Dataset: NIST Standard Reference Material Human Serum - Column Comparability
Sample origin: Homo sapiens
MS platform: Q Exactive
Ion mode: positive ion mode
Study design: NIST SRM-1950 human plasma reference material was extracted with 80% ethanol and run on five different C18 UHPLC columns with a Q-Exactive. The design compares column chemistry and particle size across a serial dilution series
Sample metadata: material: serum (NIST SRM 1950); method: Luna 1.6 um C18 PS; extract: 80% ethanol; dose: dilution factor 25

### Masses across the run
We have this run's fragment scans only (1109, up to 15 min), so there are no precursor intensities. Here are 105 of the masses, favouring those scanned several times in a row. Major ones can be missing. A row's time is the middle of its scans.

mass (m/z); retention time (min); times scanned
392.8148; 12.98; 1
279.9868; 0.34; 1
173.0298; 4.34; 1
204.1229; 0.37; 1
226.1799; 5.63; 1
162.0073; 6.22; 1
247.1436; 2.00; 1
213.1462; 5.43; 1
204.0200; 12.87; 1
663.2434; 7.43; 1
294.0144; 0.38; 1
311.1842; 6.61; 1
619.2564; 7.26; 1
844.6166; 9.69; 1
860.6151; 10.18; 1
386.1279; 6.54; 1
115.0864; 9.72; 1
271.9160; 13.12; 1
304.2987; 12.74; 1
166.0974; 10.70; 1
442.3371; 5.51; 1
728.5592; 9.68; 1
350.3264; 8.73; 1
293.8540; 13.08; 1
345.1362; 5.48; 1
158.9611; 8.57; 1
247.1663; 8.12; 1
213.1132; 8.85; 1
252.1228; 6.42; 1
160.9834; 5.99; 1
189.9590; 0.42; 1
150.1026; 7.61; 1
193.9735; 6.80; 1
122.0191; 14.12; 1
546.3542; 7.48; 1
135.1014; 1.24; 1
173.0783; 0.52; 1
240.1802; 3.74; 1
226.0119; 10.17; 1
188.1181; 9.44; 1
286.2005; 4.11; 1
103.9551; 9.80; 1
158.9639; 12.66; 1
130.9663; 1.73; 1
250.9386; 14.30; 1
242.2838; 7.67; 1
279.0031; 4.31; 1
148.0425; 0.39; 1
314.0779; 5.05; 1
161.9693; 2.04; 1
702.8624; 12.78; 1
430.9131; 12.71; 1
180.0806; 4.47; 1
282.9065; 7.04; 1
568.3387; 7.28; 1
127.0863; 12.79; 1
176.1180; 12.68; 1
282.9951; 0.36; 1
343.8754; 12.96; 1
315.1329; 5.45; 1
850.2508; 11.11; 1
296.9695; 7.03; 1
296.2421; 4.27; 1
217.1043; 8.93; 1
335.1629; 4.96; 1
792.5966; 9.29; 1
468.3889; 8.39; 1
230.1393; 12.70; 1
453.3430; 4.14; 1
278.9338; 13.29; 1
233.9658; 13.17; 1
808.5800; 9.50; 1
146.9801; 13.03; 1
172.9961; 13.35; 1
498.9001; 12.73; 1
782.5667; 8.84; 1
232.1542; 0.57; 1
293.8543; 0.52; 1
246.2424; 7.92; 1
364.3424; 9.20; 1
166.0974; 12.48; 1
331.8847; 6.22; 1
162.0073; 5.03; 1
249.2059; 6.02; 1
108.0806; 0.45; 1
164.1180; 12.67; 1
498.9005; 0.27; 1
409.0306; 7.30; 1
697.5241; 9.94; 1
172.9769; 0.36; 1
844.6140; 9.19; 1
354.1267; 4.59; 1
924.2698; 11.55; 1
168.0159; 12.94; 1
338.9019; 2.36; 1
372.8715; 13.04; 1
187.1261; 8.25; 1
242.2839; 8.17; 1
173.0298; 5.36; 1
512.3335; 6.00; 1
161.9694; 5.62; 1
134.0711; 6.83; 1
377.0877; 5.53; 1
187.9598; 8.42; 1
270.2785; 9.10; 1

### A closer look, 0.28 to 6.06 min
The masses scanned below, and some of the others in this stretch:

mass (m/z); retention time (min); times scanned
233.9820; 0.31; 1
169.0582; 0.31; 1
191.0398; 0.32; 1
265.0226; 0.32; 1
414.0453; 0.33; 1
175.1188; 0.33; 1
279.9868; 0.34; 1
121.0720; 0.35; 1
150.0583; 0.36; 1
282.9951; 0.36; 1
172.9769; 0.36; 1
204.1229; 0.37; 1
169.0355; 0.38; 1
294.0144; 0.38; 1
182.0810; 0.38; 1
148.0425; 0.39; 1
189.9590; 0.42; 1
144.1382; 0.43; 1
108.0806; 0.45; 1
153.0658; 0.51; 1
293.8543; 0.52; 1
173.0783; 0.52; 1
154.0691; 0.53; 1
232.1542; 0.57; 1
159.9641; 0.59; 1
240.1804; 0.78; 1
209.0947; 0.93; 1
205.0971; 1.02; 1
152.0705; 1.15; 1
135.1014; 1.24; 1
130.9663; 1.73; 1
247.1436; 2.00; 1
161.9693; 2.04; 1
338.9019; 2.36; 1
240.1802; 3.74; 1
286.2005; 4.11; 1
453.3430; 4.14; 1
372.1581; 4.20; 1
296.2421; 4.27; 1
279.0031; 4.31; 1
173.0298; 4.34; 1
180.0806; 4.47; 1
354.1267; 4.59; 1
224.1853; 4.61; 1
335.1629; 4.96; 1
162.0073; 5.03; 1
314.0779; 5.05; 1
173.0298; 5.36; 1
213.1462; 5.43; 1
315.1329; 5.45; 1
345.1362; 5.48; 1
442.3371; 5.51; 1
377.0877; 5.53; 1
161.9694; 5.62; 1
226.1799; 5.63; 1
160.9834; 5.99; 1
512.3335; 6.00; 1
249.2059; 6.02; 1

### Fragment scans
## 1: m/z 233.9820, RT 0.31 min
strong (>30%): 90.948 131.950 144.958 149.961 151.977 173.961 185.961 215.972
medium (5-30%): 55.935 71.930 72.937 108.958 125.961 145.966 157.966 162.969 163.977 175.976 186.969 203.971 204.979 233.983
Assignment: Reads as inorganic or metal-containing ion. Estimated probability 0.80.

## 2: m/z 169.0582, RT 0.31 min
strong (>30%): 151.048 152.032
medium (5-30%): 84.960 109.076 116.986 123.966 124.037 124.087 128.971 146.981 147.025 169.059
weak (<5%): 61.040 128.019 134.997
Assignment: Tentatively Glutamine, NC(=O)CCC(N)C(=O)O (C5H10N2O3, [M+Na]+). Estimated probability 0.60. Class: Carboxylic acids and derivatives.
Structure candidates for C5H10N2O3 [M+Na]+, most likely first: 60% Glutamine, NC(=O)CCC(N)C(=O)O; 6% Isoglutamine, NC(=O)C(N)CCC(=O)O; 34% other

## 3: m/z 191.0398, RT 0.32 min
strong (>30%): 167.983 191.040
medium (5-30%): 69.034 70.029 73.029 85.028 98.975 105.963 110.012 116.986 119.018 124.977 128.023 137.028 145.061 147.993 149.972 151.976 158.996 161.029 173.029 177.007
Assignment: Comes out with scan 2, and together they fit one molecule, C5H10N2O3, as [M+Na]+ there and [M+2Na-H]+ here. Without that clue: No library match. No formula scored well. Losses from the precursor: H2O to 173.029, CH2O to 161.029.

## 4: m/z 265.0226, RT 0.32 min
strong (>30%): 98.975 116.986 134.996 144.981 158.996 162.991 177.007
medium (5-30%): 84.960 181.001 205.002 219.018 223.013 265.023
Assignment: Likely calcium adduct ion: CaC7H13O8+. Estimated probability 0.92.

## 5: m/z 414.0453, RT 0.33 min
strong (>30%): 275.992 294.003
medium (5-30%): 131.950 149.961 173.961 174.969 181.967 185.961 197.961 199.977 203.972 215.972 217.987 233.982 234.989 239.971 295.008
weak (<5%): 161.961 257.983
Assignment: Reads as inorganic or metal-containing ion. Estimated probability 0.80.

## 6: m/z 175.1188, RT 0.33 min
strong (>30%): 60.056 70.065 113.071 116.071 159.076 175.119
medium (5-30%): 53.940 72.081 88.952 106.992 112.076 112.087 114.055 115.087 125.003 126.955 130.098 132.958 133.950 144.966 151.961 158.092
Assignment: [M+H]+ of C6H14N4O2, probably Arginine, NC(N)=NCCCC(N)C(=O)O. Estimated probability 0.89. Class: Carboxylic acids and derivatives.
Structure candidates for C6H14N4O2 [M+H]+, most likely first: 89% Arginine, NC(N)=NCCCC(N)C(=O)O; 11% other

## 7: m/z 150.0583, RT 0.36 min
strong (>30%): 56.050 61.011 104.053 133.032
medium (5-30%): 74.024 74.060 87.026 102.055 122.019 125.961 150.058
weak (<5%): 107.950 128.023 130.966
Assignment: Neutral formula C5H11NO2S ([M+H]+); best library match Methionine, SMILES CSCCC(N)C(=O)O. (Carboxylic acids and derivatives)

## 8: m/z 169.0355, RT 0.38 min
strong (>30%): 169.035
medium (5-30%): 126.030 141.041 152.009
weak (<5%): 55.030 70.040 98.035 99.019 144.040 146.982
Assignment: Putatively Uric acid (C5H4N4O3, [M+H]+): O=c1[nH]c(=O)c2[nH]c(=O)[nH]c2[nH]1

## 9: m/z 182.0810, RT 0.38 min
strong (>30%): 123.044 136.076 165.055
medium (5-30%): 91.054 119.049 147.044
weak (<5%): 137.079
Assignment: Putatively Tyrosine (C9H11NO3, [M+H]+): NC(Cc1ccc(O)cc1)C(=O)O No standard was run, so an isomer is possible.

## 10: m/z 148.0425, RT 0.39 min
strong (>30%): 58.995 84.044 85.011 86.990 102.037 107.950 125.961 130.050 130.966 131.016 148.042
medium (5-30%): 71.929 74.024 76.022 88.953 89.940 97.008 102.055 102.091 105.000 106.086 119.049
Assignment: C5H10NO2S+; most likely C5H9NO2S as [M+H]+. No structure assigned. Estimated probability 0.80. Class: Carboxylic acids and derivatives.
Structure candidates, most likely first: 20% thiomorpholine-3-carboxylic acid, O=C(O)C1CSCCN1 as [M+H]+; 4% Methionine sulfoxide, C[S+]([O-])CCC(N)C(=O)O as [M+H-H2O]+; 4% 2-methyl-1,3-thiazolidine-4-carboxylic acid, CC1NC(C(=O)O)CS1 as [M+H]+; 72% other

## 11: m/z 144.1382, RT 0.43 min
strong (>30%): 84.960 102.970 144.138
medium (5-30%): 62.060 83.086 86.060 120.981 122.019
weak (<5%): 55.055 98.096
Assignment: Ion formula probably C8H18NO+. The call may need more than this one scan. Much of the strong signal is not assigned to this ion.

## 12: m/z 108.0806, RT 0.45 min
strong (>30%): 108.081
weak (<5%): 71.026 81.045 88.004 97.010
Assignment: Ion formula C7H10N+; adduct and structure open.

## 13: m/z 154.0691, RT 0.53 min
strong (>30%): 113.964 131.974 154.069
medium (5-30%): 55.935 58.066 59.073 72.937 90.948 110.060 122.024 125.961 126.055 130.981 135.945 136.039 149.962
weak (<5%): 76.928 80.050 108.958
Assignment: Ion formula probably C7H9N2O2+. What was isolated is the M+1 isotope of that ion.

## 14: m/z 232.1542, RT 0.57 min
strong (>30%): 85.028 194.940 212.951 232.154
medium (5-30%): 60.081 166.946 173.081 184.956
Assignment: Level 3: CAR 4:0 | C11H21NO4 | [M+H]+. The spectrum gives chain length, not branching or attachment site.

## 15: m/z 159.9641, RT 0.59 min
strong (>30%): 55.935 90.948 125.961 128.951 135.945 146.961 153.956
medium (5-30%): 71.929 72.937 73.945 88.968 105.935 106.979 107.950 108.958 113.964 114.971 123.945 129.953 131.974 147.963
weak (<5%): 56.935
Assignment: Reads as inorganic or metal-containing ion. Estimated probability 0.80.

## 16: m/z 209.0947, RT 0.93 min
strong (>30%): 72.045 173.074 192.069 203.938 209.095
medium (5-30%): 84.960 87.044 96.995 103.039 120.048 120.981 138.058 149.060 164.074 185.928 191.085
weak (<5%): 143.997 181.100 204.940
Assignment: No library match. No formula scored well. Losses from the precursor: NH3 to 192.069, H2O to 191.085, 2 H2O to 173.074.

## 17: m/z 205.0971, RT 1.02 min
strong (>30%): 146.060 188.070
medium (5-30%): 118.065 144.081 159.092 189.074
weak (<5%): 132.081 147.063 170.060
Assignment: Level 2: Tryptophan | C11H12N2O2 | [M+H]+ | C(N)(Cc1c[nH]c2ccccc12)C(=O)O Alternative with the same formula: O=C(O)CNCc1c[nH]c2ccccc12.

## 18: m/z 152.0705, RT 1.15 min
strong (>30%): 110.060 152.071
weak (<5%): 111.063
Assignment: Ion formula C8H10NO2+; adduct and structure open. Estimated probability 1.00.

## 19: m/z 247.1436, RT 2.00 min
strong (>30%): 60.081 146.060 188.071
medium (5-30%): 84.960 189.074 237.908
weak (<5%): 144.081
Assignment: [M+H]+, C14H18N2O2, c12ccccc1[nH]cc2CC(C(=O)[O-])[N+](C)(C)C, Hypaphorine [level 2]

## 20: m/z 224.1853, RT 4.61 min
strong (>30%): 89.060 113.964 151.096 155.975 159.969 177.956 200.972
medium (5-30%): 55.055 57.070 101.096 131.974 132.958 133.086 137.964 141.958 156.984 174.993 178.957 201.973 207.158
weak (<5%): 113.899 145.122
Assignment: Best structure, with high confidence: Triethylene glycol monobutyl ether, CCCCOCCOCCOCCO (C10H22O4, [M+NH4]+). Much of the strong signal is not assigned to this ion.

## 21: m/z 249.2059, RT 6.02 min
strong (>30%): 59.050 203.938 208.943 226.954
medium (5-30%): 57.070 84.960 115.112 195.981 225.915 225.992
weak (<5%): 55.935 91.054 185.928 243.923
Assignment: Ion formula probably C13H29O4+. Much of the strong signal is not assigned to this ion.

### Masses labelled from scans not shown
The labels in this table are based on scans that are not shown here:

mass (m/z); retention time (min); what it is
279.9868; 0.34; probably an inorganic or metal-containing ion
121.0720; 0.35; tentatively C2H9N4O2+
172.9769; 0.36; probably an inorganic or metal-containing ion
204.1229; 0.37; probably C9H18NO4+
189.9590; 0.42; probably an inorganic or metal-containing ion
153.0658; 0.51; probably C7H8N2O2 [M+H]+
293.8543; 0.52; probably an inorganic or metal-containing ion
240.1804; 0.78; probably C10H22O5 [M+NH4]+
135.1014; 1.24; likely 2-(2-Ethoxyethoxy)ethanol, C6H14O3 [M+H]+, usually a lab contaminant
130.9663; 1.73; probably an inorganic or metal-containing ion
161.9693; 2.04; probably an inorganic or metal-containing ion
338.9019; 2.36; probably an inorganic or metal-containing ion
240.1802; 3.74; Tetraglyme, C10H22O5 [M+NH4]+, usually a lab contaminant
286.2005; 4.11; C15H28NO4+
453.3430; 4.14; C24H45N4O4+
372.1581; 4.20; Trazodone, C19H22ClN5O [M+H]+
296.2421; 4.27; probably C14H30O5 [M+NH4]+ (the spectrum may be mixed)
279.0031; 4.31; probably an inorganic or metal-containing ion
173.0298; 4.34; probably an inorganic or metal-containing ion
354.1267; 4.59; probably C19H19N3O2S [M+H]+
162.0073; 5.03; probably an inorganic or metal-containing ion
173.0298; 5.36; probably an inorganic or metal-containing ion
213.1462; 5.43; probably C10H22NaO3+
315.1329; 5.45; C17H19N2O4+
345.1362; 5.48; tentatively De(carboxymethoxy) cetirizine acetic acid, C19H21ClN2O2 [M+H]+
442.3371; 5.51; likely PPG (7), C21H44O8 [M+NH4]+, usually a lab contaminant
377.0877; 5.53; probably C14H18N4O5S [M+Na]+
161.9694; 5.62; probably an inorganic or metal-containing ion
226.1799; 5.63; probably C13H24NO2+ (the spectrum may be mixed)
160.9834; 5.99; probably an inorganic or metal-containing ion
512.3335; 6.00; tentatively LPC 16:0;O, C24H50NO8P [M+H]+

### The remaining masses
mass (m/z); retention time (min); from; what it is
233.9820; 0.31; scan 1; probably an inorganic or metal-containing ion
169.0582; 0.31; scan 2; tentatively Glutamine, C5H10N2O3 [M+Na]+
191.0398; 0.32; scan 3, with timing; probably [M+2Na-H]+ of the molecule that gives 169.0582 (tentatively Glutamine)
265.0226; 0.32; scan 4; probably a calcium adduct ion
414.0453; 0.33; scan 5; probably an inorganic or metal-containing ion
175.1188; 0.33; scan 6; likely Arginine, C6H14N4O2 [M+H]+
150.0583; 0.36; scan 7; putatively Methionine, C5H11NO2S [M+H]+
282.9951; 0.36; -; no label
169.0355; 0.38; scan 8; putatively Uric acid, C5H4N4O3 [M+H]+
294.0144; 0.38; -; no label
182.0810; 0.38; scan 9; putatively Tyrosine, C9H11NO3 [M+H]+
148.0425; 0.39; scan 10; probably C5H9NO2S [M+H]+
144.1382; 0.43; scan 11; tentatively C8H18NO+ (the spectrum may be mixed)
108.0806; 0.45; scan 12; probably C7H10N+
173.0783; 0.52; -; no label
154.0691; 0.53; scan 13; perhaps an isotope peak of C7H9N2O2+
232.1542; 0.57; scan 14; CAR 4:0, C11H21NO4 [M+H]+
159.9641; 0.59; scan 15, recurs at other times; probably an inorganic or metal-containing ion (perhaps background, or a peak's tail)
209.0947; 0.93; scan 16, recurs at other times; no label (perhaps background, or a peak's tail)
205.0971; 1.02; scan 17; putatively Tryptophan or an isomer, C11H12N2O2 [M+H]+
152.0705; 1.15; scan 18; C8H10NO2+
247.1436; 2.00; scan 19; putatively Hypaphorine, C14H18N2O2 [M+H]+
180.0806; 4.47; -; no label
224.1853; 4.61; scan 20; likely Triethylene glycol monobutyl ether, C10H22O4 [M+NH4]+ (the spectrum may be mixed), usually a lab contaminant
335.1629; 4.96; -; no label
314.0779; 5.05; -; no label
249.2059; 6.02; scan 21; tentatively C13H29O4+ (the spectrum may be mixed)

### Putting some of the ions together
- At 0.31 min, 2 masses probably come from one molecule, tentatively Glutamine (C5H10N2O3): 169.0582 [M+Na]+ and 191.0398 [M+2Na-H]+.